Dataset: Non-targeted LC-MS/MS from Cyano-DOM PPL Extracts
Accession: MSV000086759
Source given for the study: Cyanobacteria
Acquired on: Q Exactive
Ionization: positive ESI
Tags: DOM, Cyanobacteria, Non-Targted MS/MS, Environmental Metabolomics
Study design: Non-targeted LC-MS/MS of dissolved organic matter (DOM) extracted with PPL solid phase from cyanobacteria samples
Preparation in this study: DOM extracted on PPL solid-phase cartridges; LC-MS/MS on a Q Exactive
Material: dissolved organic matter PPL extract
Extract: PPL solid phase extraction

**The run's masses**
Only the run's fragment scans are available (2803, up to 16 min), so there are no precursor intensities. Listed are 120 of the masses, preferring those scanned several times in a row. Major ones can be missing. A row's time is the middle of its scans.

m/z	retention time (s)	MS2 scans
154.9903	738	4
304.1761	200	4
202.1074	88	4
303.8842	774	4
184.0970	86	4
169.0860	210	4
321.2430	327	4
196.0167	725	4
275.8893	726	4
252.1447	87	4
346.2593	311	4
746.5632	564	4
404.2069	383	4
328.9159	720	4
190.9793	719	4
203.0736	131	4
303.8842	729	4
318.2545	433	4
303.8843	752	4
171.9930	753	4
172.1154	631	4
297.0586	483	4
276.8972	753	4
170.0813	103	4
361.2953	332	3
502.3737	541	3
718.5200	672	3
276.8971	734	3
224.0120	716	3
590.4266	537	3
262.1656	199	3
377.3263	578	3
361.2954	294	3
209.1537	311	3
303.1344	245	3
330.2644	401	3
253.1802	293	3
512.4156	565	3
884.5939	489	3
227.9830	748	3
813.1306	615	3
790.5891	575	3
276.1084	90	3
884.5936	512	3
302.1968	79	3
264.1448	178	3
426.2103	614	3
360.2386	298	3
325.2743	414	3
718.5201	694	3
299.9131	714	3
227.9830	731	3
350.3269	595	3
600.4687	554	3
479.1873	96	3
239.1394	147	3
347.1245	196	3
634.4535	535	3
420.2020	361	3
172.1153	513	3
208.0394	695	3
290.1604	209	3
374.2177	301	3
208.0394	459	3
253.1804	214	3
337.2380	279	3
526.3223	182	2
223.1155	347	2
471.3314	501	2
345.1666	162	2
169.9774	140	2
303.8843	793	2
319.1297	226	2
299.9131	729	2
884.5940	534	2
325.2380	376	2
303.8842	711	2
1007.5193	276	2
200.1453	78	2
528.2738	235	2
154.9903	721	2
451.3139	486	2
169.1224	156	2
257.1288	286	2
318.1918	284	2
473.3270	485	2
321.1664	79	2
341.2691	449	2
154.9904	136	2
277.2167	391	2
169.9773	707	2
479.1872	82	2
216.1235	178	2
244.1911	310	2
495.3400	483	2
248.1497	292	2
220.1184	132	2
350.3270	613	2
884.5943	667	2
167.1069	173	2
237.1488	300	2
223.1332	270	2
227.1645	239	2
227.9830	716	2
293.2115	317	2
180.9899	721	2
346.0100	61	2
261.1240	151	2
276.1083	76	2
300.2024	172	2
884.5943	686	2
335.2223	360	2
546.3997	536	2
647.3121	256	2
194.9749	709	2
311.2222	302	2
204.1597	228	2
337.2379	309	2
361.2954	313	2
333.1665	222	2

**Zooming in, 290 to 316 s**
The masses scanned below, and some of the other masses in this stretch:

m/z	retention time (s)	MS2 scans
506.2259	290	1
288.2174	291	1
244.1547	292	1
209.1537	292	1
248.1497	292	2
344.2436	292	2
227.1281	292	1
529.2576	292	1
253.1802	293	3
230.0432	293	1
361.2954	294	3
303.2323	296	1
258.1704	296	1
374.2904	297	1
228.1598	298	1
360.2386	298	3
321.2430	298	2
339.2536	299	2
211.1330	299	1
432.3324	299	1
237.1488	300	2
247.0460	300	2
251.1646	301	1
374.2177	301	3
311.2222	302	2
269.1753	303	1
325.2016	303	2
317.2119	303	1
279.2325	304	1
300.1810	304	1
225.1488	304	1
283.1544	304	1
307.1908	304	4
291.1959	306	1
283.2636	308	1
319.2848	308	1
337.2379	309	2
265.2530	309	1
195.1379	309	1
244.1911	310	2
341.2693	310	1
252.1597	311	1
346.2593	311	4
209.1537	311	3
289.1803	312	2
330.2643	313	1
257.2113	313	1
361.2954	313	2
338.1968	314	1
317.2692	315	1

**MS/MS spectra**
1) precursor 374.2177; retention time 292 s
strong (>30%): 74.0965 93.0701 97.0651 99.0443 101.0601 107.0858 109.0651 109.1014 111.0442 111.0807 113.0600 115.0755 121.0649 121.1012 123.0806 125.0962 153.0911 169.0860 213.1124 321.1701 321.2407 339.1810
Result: Composition C18H32NO7+; not identified further.
Annotated peaks:
- 93.0701 C7H9+
- 97.0651 C6H9O+
- 99.0443 C5H7O2+
- 101.0601 C5H9O2+
- 107.0858 C8H11+
- 109.0651 C7H9O+
- 109.1014 C8H13+
- 111.0442 C6H7O2+
- 111.0807 C7H11O+
- 113.0600 C6H9O2+
- 115.0755 C6H11O2+
- 121.0649 C8H9O+
- 121.1012 C9H13+
- 123.0806 C8H11O+
- 125.0962 C8H13O+
- 153.0911 C9H13O2+
- 169.0860 C9H13O3+
- 213.1124 C11H17O4+ (loss of C7H15NO3)
- 321.1701 C18H25O5+ (loss of 2 H2O + NH3)
- 339.1810 C18H27O6+ (loss of H2O + NH3)

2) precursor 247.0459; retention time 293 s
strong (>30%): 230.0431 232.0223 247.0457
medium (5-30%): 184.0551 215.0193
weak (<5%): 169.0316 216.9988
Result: C10H15O3S2+; most likely C10H14O3S2 as [M+H]+. No structure assigned. Likely class: Benzene and substituted derivatives.
Annotated peaks:
- 169.0316 C8H9O2S+ (loss of C2H6OS)
- 184.0551 C9H12O2S+•
- 215.0193 C9H11O2S2+ (loss of CH4O)
- 216.9988 C8H9O3S2+ (loss of C2H6)
- 230.0431 C10H14O2S2+•
- 232.0223 C9H12O3S2+•
- 247.0457 precursor
Candidates for C10H14O3S2 [M+H]+, with the chance of each:
- COc1cc([S+](C)[O-])c(OC)cc1SC (in silico), p=0.22
- none of these, p=0.78

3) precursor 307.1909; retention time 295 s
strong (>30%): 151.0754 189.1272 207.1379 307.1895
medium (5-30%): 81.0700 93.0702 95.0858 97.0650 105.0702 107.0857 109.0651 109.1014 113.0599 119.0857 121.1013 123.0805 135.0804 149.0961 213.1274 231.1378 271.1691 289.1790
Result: Composition C18H27O4+; not identified further.
Annotated peaks:
- 81.0700 C6H9+
- 93.0702 C7H9+
- 95.0858 C7H11+
- 97.0650 C6H9O+
- 105.0702 C8H9+
- 107.0857 C8H11+
- 109.0651 C7H9O+ (loss of C11H18O3)
- 109.1014 C8H13+ (loss of C10H14O4)
- 113.0599 C6H9O2+ (loss of C12H18O2)
- 119.0857 C9H11+ (loss of C9H16O4)
- 121.1013 C9H13+ (loss of C9H14O4)
- 123.0805 C8H11O+ (loss of C10H16O3)
- 135.0804 C9H11O+ (loss of C9H16O3)
- 149.0961 C10H13O+ (loss of C8H14O3)
- 151.0754 C9H11O2+ (loss of C9H16O2)
- 189.1272 C13H17O+ (loss of C5H10O3)
- 207.1379 C13H19O2+ (loss of C5H8O2)
- 213.1274 C15H17O+
- 231.1378 C15H19O2+ (loss of C3H8O2)
- 271.1691 C18H23O2+ (loss of 2 H2O)
- 289.1790 C18H25O3+ (loss of H2O)
- 307.1895 precursor

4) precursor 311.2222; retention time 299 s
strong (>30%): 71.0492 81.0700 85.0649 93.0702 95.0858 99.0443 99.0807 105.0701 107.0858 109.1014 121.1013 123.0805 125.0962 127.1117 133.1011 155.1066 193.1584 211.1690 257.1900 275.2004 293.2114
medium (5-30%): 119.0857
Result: Composition C18H31O4+; not identified further.
Annotated peaks:
- 71.0492 C4H7O+
- 81.0700 C6H9+
- 85.0649 C5H9O+
- 93.0702 C7H9+
- 95.0858 C7H11+
- 99.0443 C5H7O2+
- 99.0807 C6H11O+
- 105.0701 C8H9+
- 107.0858 C8H11+
- 109.1014 C8H13+
- 119.0857 C9H11+ (loss of C9H20O4)
- 121.1013 C9H13+ (loss of C9H18O4)
- 123.0805 C8H11O+ (loss of C10H20O3)
- 125.0962 C8H13O+ (loss of C10H18O3)
- 127.1117 C8H15O+ (loss of C10H16O3)
- 133.1011 C10H13+ (loss of C8H18O4)
- 155.1066 C9H15O2+ (loss of C9H16O2)
- 193.1584 C13H21O+ (loss of C5H10O3)
- 211.1690 C13H23O2+ (loss of C5H8O2)
- 257.1900 C18H25O+ (loss of 3 H2O)
- 275.2004 C18H27O2+ (loss of 2 H2O)
- 293.2114 C18H29O3+ (loss of H2O)

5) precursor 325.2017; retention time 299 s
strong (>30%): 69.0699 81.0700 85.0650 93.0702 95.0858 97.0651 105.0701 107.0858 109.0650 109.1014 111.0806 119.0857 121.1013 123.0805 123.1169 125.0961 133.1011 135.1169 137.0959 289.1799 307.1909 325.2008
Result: Composition C18H29O5+; not identified further.
Annotated peaks:
- 69.0699 C5H9+
- 81.0700 C6H9+
- 85.0650 C5H9O+
- 93.0702 C7H9+
- 95.0858 C7H11+
- 97.0651 C6H9O+
- 105.0701 C8H9+
- 107.0858 C8H11+
- 109.0650 C7H9O+
- 109.1014 C8H13+
- 111.0806 C7H11O+
- 119.0857 C9H11+
- 121.1013 C9H13+
- 123.0805 C8H11O+
- 123.1169 C9H15+
- 125.0961 C8H13O+
- 133.1011 C10H13+ (loss of C8H16O5)
- 135.1169 C10H15+ (loss of C8H14O5)
- 137.0959 C9H13O+ (loss of C9H16O4)
- 289.1799 C18H25O3+ (loss of 2 H2O)
- 307.1909 C18H27O4+ (loss of H2O)
- 325.2008 precursor

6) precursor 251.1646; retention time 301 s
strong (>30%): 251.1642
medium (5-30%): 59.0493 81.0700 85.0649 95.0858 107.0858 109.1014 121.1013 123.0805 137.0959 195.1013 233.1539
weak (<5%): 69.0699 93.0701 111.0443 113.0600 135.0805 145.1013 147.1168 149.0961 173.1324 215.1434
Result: Composition C15H23O3+; not identified further.
Annotated peaks:
- 59.0493 C3H7O+ (loss of C12H16O2)
- 69.0699 C5H9+ (loss of C10H14O3)
- 81.0700 C6H9+ (loss of C9H14O3)
- 85.0649 C5H9O+ (loss of C10H14O2)
- 93.0701 C7H9+ (loss of C8H14O3)
- 95.0858 C7H11+ (loss of C8H12O3)
- 107.0858 C8H11+ (loss of C7H12O3)
- 109.1014 C8H13+ (loss of C7H10O3)
- 111.0443 C6H7O2+ (loss of C9H16O)
- 113.0600 C6H9O2+ (loss of C9H14O)
- 121.1013 C9H13+ (loss of C6H10O3)
- 123.0805 C8H11O+ (loss of C7H12O2)
- 135.0805 C9H11O+ (loss of C6H12O2)
- 137.0959 C9H13O+ (loss of C6H10O2)
- 145.1013 C11H13+ (loss of C4H10O3)
- 147.1168 C11H15+ (loss of C4H8O3)
- 149.0961 C10H13O+ (loss of C5H10O2)
- 173.1324 C13H17+ (loss of C2H6O3)
- 195.1013 C11H15O3+ (loss of C4H8)
- 215.1434 C15H19O+ (loss of 2 H2O)
- 233.1539 C15H21O2+ (loss of H2O)
- 251.1642 precursor

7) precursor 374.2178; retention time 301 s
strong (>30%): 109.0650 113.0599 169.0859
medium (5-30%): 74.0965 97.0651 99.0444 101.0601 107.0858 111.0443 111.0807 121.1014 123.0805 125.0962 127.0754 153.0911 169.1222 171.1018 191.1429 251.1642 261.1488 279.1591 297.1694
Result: Tentative composition C18H32NO7+.
Annotated peaks:
- 97.0651 C6H9O+
- 99.0444 C5H7O2+
- 101.0601 C5H9O2+
- 107.0858 C8H11+
- 109.0650 C7H9O+
- 111.0443 C6H7O2+
- 111.0807 C7H11O+
- 113.0599 C6H9O2+
- 121.1014 C9H13+
- 123.0805 C8H11O+
- 125.0962 C8H13O+
- 127.0754 C7H11O2+
- 153.0911 C9H13O2+
- 169.0859 C9H13O3+
- 169.1222 C10H17O2+
- 171.1018 C9H15O3+
- 191.1429 C13H19O+ (loss of C5H13NO6)
- 251.1642 C15H23O3+ (loss of C3H9NO4)
- 261.1488 C16H21O3+
- 279.1591 C16H23O4+
- 297.1694 C16H25O5+ (loss of C2H7NO2)

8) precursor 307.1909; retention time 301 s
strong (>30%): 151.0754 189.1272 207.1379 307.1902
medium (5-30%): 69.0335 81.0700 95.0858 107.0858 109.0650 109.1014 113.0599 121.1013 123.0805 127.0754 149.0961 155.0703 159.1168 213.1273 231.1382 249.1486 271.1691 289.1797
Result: Composition C18H27O4+; not identified further.
Annotated peaks:
- 69.0335 C4H5O+
- 81.0700 C6H9+
- 95.0858 C7H11+
- 107.0858 C8H11+
- 109.0650 C7H9O+ (loss of C11H18O3)
- 109.1014 C8H13+ (loss of C10H14O4)
- 113.0599 C6H9O2+ (loss of C12H18O2)
- 121.1013 C9H13+ (loss of C9H14O4)
- 123.0805 C8H11O+ (loss of C10H16O3)
- 127.0754 C7H11O2+ (loss of C11H16O2)
- 149.0961 C10H13O+ (loss of C8H14O3)
- 151.0754 C9H11O2+ (loss of C9H16O2)
- 155.0703 C8H11O3+ (loss of C10H16O)
- 159.1168 C12H15+ (loss of C6H12O4)
- 189.1272 C13H17O+ (loss of C5H10O3)
- 207.1379 C13H19O2+ (loss of C5H8O2)
- 213.1273 C15H17O+
- 231.1382 C15H19O2+ (loss of C3H8O2)
- 249.1486 C15H21O3+ (loss of C3H6O)
- 271.1691 C18H23O2+ (loss of 2 H2O)
- 289.1797 C18H25O3+ (loss of H2O)
- 307.1902 precursor

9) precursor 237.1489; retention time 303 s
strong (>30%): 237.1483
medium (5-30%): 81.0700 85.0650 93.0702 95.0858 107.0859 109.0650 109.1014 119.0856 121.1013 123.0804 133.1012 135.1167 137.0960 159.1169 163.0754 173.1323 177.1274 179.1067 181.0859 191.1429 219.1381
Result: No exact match. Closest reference: Dihydroartemisinin, CC1CCC2C(C)C(O)OC3OC4(C)CCC1C32OO4 ([M+H-2H2O]+ 249.1485), shifted by -12.0000 (-C). That gives C14H21O3+. The formula is firmer than the structure.
Annotated peaks:
- 81.0700 C6H9+ (loss of C8H12O3)
- 85.0650 C5H9O+ (loss of C9H12O2)
- 93.0702 C7H9+ (loss of C7H12O3)
- 95.0858 C7H11+ (loss of C7H10O3)
- 107.0859 C8H11+ (loss of C6H10O3)
- 109.0650 C7H9O+ (loss of C7H12O2)
- 109.1014 C8H13+ (loss of C6H8O3)
- 119.0856 C9H11+ (loss of C5H10O3)
- 121.1013 C9H13+ (loss of C5H8O3)
- 123.0804 C8H11O+ (loss of C6H10O2)
- 133.1012 C10H13+ (loss of C4H8O3)
- 135.1167 C10H15+ (loss of C4H6O3)
- 137.0960 C9H13O+ (loss of C5H8O2)
- 159.1169 C12H15+ (loss of C2H6O3)
- 173.1323 C13H17+ (loss of CH2O2 + H2O)
- 177.1274 C12H17O+ (loss of C2H4O2)
- 179.1067 C11H15O2+ (loss of C3H6O)
- 191.1429 C13H19O+ (loss of CH2O2)
- 219.1381 C14H19O2+ (loss of H2O)
- 237.1483 precursor

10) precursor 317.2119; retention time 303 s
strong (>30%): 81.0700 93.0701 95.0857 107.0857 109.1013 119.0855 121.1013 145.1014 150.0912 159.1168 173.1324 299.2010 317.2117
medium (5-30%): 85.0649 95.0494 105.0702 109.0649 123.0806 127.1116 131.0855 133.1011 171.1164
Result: Composition C20H29O3+; not identified further.
Annotated peaks:
- 81.0700 C6H9+
- 85.0649 C5H9O+
- 93.0701 C7H9+
- 95.0494 C6H7O+
- 95.0857 C7H11+
- 105.0702 C8H9+
- 107.0857 C8H11+
- 109.0649 C7H9O+
- 109.1013 C8H13+
- 119.0855 C9H11+ (loss of C11H18O3)
- 121.1013 C9H13+ (loss of C11H16O3)
- 123.0806 C8H11O+ (loss of C12H18O2)
- 127.1116 C8H15O+ (loss of C12H14O2)
- 131.0855 C10H11+ (loss of C10H18O3)
- 133.1011 C10H13+ (loss of C10H16O3)
- 145.1014 C11H13+ (loss of C9H16O3)
- 159.1168 C12H15+ (loss of C8H14O3)
- 171.1164 C13H15+ (loss of C7H14O3)
- 173.1324 C13H17+ (loss of C7H12O3)
- 299.2010 C20H27O2+ (loss of H2O)
- 317.2117 precursor
Candidates for C20H28O3 [M+H]+, with the chance of each:
- CC(C=C=C1C(C)(C)CC(O)CC1(C)O)=CC=CC(C)=CC=O, p=0.15
- hydroxyretinoate, CC(C=CC1=C(C)C(O)CCC1(C)C)=CC=CC(C)=CC(=O)O, p=0.12
- 5,6-epoxyretinoate, CC(C=CC12OC1(C)CCCC2(C)C)=CC=CC(C)=CC(=O)O, p=0.07
- none of these, p=0.66

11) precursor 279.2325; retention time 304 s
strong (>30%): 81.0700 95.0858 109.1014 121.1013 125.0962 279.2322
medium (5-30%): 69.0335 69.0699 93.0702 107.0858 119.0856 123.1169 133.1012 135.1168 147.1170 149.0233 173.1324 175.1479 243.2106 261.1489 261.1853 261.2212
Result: Composition C18H31O2+; not identified further.
Annotated peaks:
- 69.0335 C4H5O+
- 69.0699 C5H9+
- 81.0700 C6H9+ (loss of C12H22O2)
- 93.0702 C7H9+ (loss of C11H22O2)
- 95.0858 C7H11+ (loss of C11H20O2)
- 107.0858 C8H11+ (loss of C10H20O2)
- 109.1014 C8H13+ (loss of C10H18O2)
- 119.0856 C9H11+ (loss of C9H20O2)
- 121.1013 C9H13+ (loss of C9H18O2)
- 123.1169 C9H15+ (loss of C9H16O2)
- 125.0962 C8H13O+ (loss of C10H18O)
- 133.1012 C10H13+ (loss of C8H18O2)
- 135.1168 C10H15+ (loss of C8H16O2)
- 147.1170 C11H15+ (loss of C7H16O2)
- 175.1479 C13H19+ (loss of C5H12O2)
- 243.2106 C18H27+ (loss of 2 H2O)
- 261.2212 C18H29O+ (loss of H2O)
- 279.2322 precursor

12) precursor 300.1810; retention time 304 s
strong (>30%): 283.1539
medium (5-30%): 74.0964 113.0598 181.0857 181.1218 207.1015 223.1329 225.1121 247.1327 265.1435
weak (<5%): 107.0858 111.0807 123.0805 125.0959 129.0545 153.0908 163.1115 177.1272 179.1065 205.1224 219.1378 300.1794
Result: Composition C15H26NO5+; not identified further.
Annotated peaks:
- 107.0858 C8H11+ (loss of C7H15NO5)
- 111.0807 C7H11O+ (loss of C8H15NO4)
- 113.0598 C6H9O2+ (loss of C9H17NO3)
- 123.0805 C8H11O+ (loss of C7H15NO4)
- 181.0857 C10H13O3+ (loss of C5H13NO2)
- 181.1218 C11H17O2+ (loss of C4H9NO3)
- 205.1224 C13H17O2+
- 207.1015 C12H15O3+
- 223.1329 C13H19O3+ (loss of C2H7NO2)
- 225.1121 C12H17O4+ (loss of C3H9NO)
- 247.1327 C15H19O3+ (loss of 2 H2O + NH3)
- 265.1435 C15H21O4+ (loss of H2O + NH3)
- 283.1539 C15H23O5+ (loss of NH3)
- 300.1794 precursor

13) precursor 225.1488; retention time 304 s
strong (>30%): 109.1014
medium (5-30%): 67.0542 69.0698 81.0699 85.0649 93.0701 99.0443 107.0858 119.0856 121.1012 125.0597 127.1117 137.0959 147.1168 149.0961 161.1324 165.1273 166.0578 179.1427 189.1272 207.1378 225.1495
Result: C13H21O3+; most likely C13H20O3 as [M+H]+. No structure assigned.
Annotated peaks:
- 67.0542 C5H7+ (loss of C8H14O3)
- 69.0698 C5H9+ (loss of C8H12O3)
- 81.0699 C6H9+ (loss of C7H12O3)
- 85.0649 C5H9O+ (loss of C8H12O2)
- 93.0701 C7H9+ (loss of C6H12O3)
- 99.0443 C5H7O2+ (loss of C8H14O)
- 107.0858 C8H11+ (loss of C5H10O3)
- 109.1014 C8H13+ (loss of C5H8O3)
- 119.0856 C9H11+ (loss of C4H10O3)
- 121.1012 C9H13+ (loss of C4H8O3)
- 125.0597 C7H9O2+ (loss of C6H12O)
- 127.1117 C8H15O+ (loss of C5H6O2)
- 137.0959 C9H13O+ (loss of C4H8O2)
- 147.1168 C11H15+ (loss of C2H6O3)
- 149.0961 C10H13O+ (loss of C3H8O2)
- 161.1324 C12H17+ (loss of CH2O2 + H2O)
- 165.1273 C11H17O+ (loss of C2H4O2)
- 179.1427 C12H19O+ (loss of CH2O2)
- 189.1272 C13H17O+ (loss of 2 H2O)
- 207.1378 C13H19O2+ (loss of H2O)
- 225.1495 precursor

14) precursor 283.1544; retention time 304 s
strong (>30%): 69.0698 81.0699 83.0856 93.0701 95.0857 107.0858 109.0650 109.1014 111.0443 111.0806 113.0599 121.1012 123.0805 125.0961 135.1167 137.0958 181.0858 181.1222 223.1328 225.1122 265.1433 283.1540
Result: Composition C15H23O5+; not identified further.
Annotated peaks:
- 69.0698 C5H9+
- 81.0699 C6H9+
- 83.0856 C6H11+
- 93.0701 C7H9+ (loss of C8H14O5)
- 95.0857 C7H11+ (loss of C8H12O5)
- 107.0858 C8H11+ (loss of C7H12O5)
- 109.0650 C7H9O+ (loss of C8H14O4)
- 109.1014 C8H13+ (loss of C7H10O5)
- 111.0443 C6H7O2+ (loss of C9H16O3)
- 111.0806 C7H11O+ (loss of C8H12O4)
- 113.0599 C6H9O2+ (loss of C9H14O3)
- 121.1012 C9H13+ (loss of C6H10O5)
- 123.0805 C8H11O+ (loss of C7H12O4)
- 125.0961 C8H13O+ (loss of C7H10O4)
- 135.1167 C10H15+ (loss of C5H8O5)
- 137.0958 C9H13O+ (loss of C6H10O4)
- 181.0858 C10H13O3+ (loss of C5H10O2)
- 181.1222 C11H17O2+ (loss of C4H6O3)
- 223.1328 C13H19O3+ (loss of C2H4O2)
- 225.1122 C12H17O4+ (loss of C3H6O)
- 265.1433 C15H21O4+ (loss of H2O)
- 283.1540 precursor

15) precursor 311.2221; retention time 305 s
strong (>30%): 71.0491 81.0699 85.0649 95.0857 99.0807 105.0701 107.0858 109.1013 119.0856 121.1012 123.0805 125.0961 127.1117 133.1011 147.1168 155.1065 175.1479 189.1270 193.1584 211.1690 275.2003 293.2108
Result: Composition C18H31O4+; not identified further.
Annotated peaks:
- 71.0491 C4H7O+
- 81.0699 C6H9+
- 85.0649 C5H9O+
- 95.0857 C7H11+
- 99.0807 C6H11O+
- 105.0701 C8H9+
- 107.0858 C8H11+
- 109.1013 C8H13+
- 119.0856 C9H11+ (loss of C9H20O4)
- 121.1012 C9H13+ (loss of C9H18O4)
- 123.0805 C8H11O+ (loss of C10H20O3)
- 125.0961 C8H13O+ (loss of C10H18O3)
- 127.1117 C8H15O+ (loss of C10H16O3)
- 133.1011 C10H13+ (loss of C8H18O4)
- 147.1168 C11H15+ (loss of C7H16O4)
- 155.1065 C9H15O2+ (loss of C9H16O2)
- 175.1479 C13H19+ (loss of C5H12O4)
- 193.1584 C13H21O+ (loss of C5H10O3)
- 211.1690 C13H23O2+ (loss of C5H8O2)
- 275.2003 C18H27O2+ (loss of 2 H2O)
- 293.2108 C18H29O3+ (loss of H2O)

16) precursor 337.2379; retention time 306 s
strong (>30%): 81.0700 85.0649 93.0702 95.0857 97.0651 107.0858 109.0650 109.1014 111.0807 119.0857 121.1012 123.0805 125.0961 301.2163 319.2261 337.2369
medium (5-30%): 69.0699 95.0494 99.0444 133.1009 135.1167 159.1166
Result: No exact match. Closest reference: FA 18:2;O3 ([M+H-2H2O]+ 293.2111), shifted by +44.0262 (+C2H4O). Ion formula C20H33O4+. The scaffold is a hypothesis.
Annotated peaks:
- 69.0699 C5H9+
- 81.0700 C6H9+
- 93.0702 C7H9+
- 95.0494 C6H7O+
- 95.0857 C7H11+
- 97.0651 C6H9O+
- 99.0444 C5H7O2+
- 107.0858 C8H11+
- 109.0650 C7H9O+
- 109.1014 C8H13+
- 111.0807 C7H11O+
- 119.0857 C9H11+
- 121.1012 C9H13+
- 123.0805 C8H11O+
- 125.0961 C8H13O+
- 133.1009 C10H13+
- 135.1167 C10H15+
- 159.1166 C12H15+ (loss of C8H18O4)
- 301.2163 C20H29O2+ (loss of 2 H2O)
- 319.2261 C20H31O3+ (loss of H2O)
- 337.2369 precursor

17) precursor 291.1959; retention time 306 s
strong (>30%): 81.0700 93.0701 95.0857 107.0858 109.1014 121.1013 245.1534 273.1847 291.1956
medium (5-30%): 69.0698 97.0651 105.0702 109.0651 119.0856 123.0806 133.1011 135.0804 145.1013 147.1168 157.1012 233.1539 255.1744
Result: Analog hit: FA 18:2;O3 | [M+H-2H2O]+ | delta -2.0157 | -H2. That gives C18H27O3+. Treat the relationship as a lead only.
Annotated peaks:
- 69.0698 C5H9+
- 81.0700 C6H9+
- 93.0701 C7H9+ (loss of C11H18O3)
- 95.0857 C7H11+ (loss of C11H16O3)
- 97.0651 C6H9O+ (loss of C12H18O2)
- 105.0702 C8H9+ (loss of C10H18O3)
- 107.0858 C8H11+ (loss of C10H16O3)
- 109.0651 C7H9O+ (loss of C11H18O2)
- 109.1014 C8H13+ (loss of C10H14O3)
- 119.0856 C9H11+ (loss of C9H16O3)
- 121.1013 C9H13+ (loss of C9H14O3)
- 123.0806 C8H11O+ (loss of C10H16O2)
- 133.1011 C10H13+ (loss of C8H14O3)
- 135.0804 C9H11O+ (loss of C9H16O2)
- 145.1013 C11H13+ (loss of C7H14O3)
- 147.1168 C11H15+ (loss of C7H12O3)
- 157.1012 C12H13+ (loss of C6H14O3)
- 255.1744 C18H23O+ (loss of 2 H2O)
- 273.1847 C18H25O2+ (loss of H2O)
- 291.1956 precursor

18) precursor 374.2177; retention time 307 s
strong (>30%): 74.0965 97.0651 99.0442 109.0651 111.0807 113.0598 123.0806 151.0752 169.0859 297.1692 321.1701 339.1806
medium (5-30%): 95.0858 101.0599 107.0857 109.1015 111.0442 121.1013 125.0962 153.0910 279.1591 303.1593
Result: Composition C18H32NO7+; not identified further.
Annotated peaks:
- 95.0858 C7H11+
- 97.0651 C6H9O+
- 99.0442 C5H7O2+
- 101.0599 C5H9O2+
- 107.0857 C8H11+
- 109.0651 C7H9O+
- 109.1015 C8H13+
- 111.0442 C6H7O2+
- 111.0807 C7H11O+
- 113.0598 C6H9O2+
- 121.1013 C9H13+
- 123.0806 C8H11O+
- 125.0962 C8H13O+
- 151.0752 C9H11O2+
- 153.0910 C9H13O2+
- 169.0859 C9H13O3+
- 279.1591 C16H23O4+
- 297.1692 C16H25O5+ (loss of C2H7NO2)
- 303.1593 C18H23O4+
- 321.1701 C18H25O5+ (loss of 2 H2O + NH3)
- 339.1806 C18H27O6+ (loss of H2O + NH3)

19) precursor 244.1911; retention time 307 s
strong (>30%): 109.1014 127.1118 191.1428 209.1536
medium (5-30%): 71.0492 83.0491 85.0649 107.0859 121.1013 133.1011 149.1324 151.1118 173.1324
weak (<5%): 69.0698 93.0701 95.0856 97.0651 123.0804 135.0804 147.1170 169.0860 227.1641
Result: Composition C13H26NO3+; not identified further.
Annotated peaks:
- 71.0492 C4H7O+ (loss of C9H19NO2)
- 83.0491 C5H7O+ (loss of C8H19NO2)
- 85.0649 C5H9O+ (loss of C8H17NO2)
- 93.0701 C7H9+
- 107.0859 C8H11+
- 109.1014 C8H13+ (loss of C5H13NO3)
- 121.1013 C9H13+
- 127.1118 C8H15O+ (loss of C5H11NO2)
- 133.1011 C10H13+
- 149.1324 C11H17+
- 151.1118 C10H15O+
- 173.1324 C13H17+
- 191.1428 C13H19O+ (loss of 2 H2O + NH3)
- 209.1536 C13H21O2+ (loss of H2O + NH3)
- 227.1641 C13H23O3+ (loss of NH3)

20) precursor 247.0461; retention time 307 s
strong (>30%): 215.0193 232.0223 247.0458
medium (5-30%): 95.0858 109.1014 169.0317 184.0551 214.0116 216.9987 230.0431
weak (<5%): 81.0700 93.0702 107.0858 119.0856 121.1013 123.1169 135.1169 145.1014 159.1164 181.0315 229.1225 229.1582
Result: C10H15O3S2+; most likely C10H14O3S2 as [M+H]+. No structure assigned.
Annotated peaks:
- 81.0700 C6H9+ (loss of C4H6O3S2)
- 93.0702 C7H9+ (loss of C3H6O3S2)
- 95.0858 C7H11+ (loss of C3H4O3S2)
- 107.0858 C8H11+ (loss of C2H4O3S2)
- 109.1014 C8H13+ (loss of C2H2O3S2)
- 119.0856 C9H11+ (loss of CH4O3S2)
- 121.1013 C9H13+ (loss of CH2O3S2)
- 123.1169 C9H15+ (loss of CO3S2)
- 135.1169 C10H15+ (loss of O3S2)
- 169.0317 C8H9O2S+ (loss of C2H6OS)
- 181.0315 C9H9O2S+
- 184.0551 C9H12O2S+•
- 214.0116 C9H10O2S2+•
- 215.0193 C9H11O2S2+ (loss of CH4O)
- 216.9987 C8H9O3S2+ (loss of C2H6)
- 230.0431 C10H14O2S2+•
- 232.0223 C9H12O3S2+•
- 247.0458 precursor

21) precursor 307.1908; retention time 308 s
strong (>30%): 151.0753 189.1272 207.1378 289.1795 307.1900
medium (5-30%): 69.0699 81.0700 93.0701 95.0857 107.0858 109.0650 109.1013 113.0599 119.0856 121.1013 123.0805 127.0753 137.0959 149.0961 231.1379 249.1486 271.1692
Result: Composition C18H27O4+; not identified further.
Annotated peaks:
- 69.0699 C5H9+
- 81.0700 C6H9+
- 93.0701 C7H9+
- 95.0857 C7H11+
- 107.0858 C8H11+
- 109.0650 C7H9O+ (loss of C11H18O3)
- 109.1013 C8H13+ (loss of C10H14O4)
- 113.0599 C6H9O2+ (loss of C12H18O2)
- 119.0856 C9H11+ (loss of C9H16O4)
- 121.1013 C9H13+ (loss of C9H14O4)
- 123.0805 C8H11O+ (loss of C10H16O3)
- 127.0753 C7H11O2+ (loss of C11H16O2)
- 137.0959 C9H13O+ (loss of C9H14O3)
- 149.0961 C10H13O+ (loss of C8H14O3)
- 151.0753 C9H11O2+ (loss of C9H16O2)
- 189.1272 C13H17O+ (loss of C5H10O3)
- 207.1378 C13H19O2+ (loss of C5H8O2)
- 231.1379 C15H19O2+ (loss of C3H8O2)
- 249.1486 C15H21O3+ (loss of C3H6O)
- 271.1692 C18H23O2+ (loss of 2 H2O)
- 289.1795 C18H25O3+ (loss of H2O)
- 307.1900 precursor

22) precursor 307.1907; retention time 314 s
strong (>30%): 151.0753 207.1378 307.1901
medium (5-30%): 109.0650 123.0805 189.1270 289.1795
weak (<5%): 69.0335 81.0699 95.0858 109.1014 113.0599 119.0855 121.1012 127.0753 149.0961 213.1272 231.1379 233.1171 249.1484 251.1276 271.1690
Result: Composition C18H27O4+; not identified further.
Annotated peaks:
- 69.0335 C4H5O+
- 109.0650 C7H9O+ (loss of C11H18O3)
- 123.0805 C8H11O+ (loss of C10H16O3)
- 127.0753 C7H11O2+ (loss of C11H16O2)
- 151.0753 C9H11O2+ (loss of C9H16O2)
- 189.1270 C13H17O+ (loss of C5H10O3)
- 207.1378 C13H19O2+ (loss of C5H8O2)
- 249.1484 C15H21O3+ (loss of C3H6O)
- 251.1276 C14H19O4+ (loss of C4H8)
- 289.1795 C18H25O3+ (loss of H2O)
- 307.1901 precursor

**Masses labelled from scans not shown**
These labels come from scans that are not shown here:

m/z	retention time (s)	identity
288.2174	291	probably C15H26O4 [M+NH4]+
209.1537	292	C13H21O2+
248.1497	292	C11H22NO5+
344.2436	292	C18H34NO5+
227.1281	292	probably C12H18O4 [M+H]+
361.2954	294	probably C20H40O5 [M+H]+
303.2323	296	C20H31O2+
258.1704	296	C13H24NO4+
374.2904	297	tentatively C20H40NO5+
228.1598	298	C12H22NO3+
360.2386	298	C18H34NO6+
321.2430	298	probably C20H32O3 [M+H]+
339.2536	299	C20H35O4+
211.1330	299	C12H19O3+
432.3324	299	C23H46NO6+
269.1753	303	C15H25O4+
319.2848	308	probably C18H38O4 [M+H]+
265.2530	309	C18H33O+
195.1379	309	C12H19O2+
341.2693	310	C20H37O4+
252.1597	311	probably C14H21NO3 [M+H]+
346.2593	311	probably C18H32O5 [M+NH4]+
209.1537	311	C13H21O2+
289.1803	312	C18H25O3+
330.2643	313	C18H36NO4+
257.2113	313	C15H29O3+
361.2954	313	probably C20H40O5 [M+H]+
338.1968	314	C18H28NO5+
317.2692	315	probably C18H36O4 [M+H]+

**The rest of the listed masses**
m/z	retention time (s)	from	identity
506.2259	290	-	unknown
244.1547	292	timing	probably [M+NH4]+ of the molecule that gives 227.1281 (C12H18O4)
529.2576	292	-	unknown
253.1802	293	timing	probably [M+H-H2O]+ of the molecule that gives 288.2174 (C15H26O4)
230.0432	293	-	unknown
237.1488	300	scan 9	C14H21O3+
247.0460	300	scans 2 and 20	probably C10H14O3S2 [M+H]+
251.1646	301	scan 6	C15H23O3+
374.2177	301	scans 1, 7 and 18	C18H32NO7+
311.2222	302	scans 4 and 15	C18H31O4+
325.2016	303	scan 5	C18H29O5+
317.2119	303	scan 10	C20H29O3+
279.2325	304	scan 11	C18H31O2+
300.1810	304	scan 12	C15H26NO5+
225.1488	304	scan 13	probably C13H20O3 [M+H]+
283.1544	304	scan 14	C15H23O5+
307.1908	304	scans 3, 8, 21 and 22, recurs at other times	C18H27O4+ (perhaps background, or a peak's tail)
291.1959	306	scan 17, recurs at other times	C18H27O3+ (perhaps background, or a peak's tail)
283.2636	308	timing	probably [M+H-2H2O]+ of the molecule that gives 319.2848 (C18H38O4)
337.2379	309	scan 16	C20H33O4+
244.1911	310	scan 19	C13H26NO3+

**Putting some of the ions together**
- At 291 s, 2 masses probably come from one molecule, C15H26O4: 288.2174 [M+NH4]+ and 253.1802 [M+H-H2O]+.
- At 292 s, 2 masses probably come from one molecule, C12H18O4: 227.1281 [M+H]+ and 244.1547 [M+NH4]+.
- At 308 s, 2 masses probably come from one molecule, C18H38O4: 319.2848 [M+H]+ and 283.2636 [M+H-2H2O]+.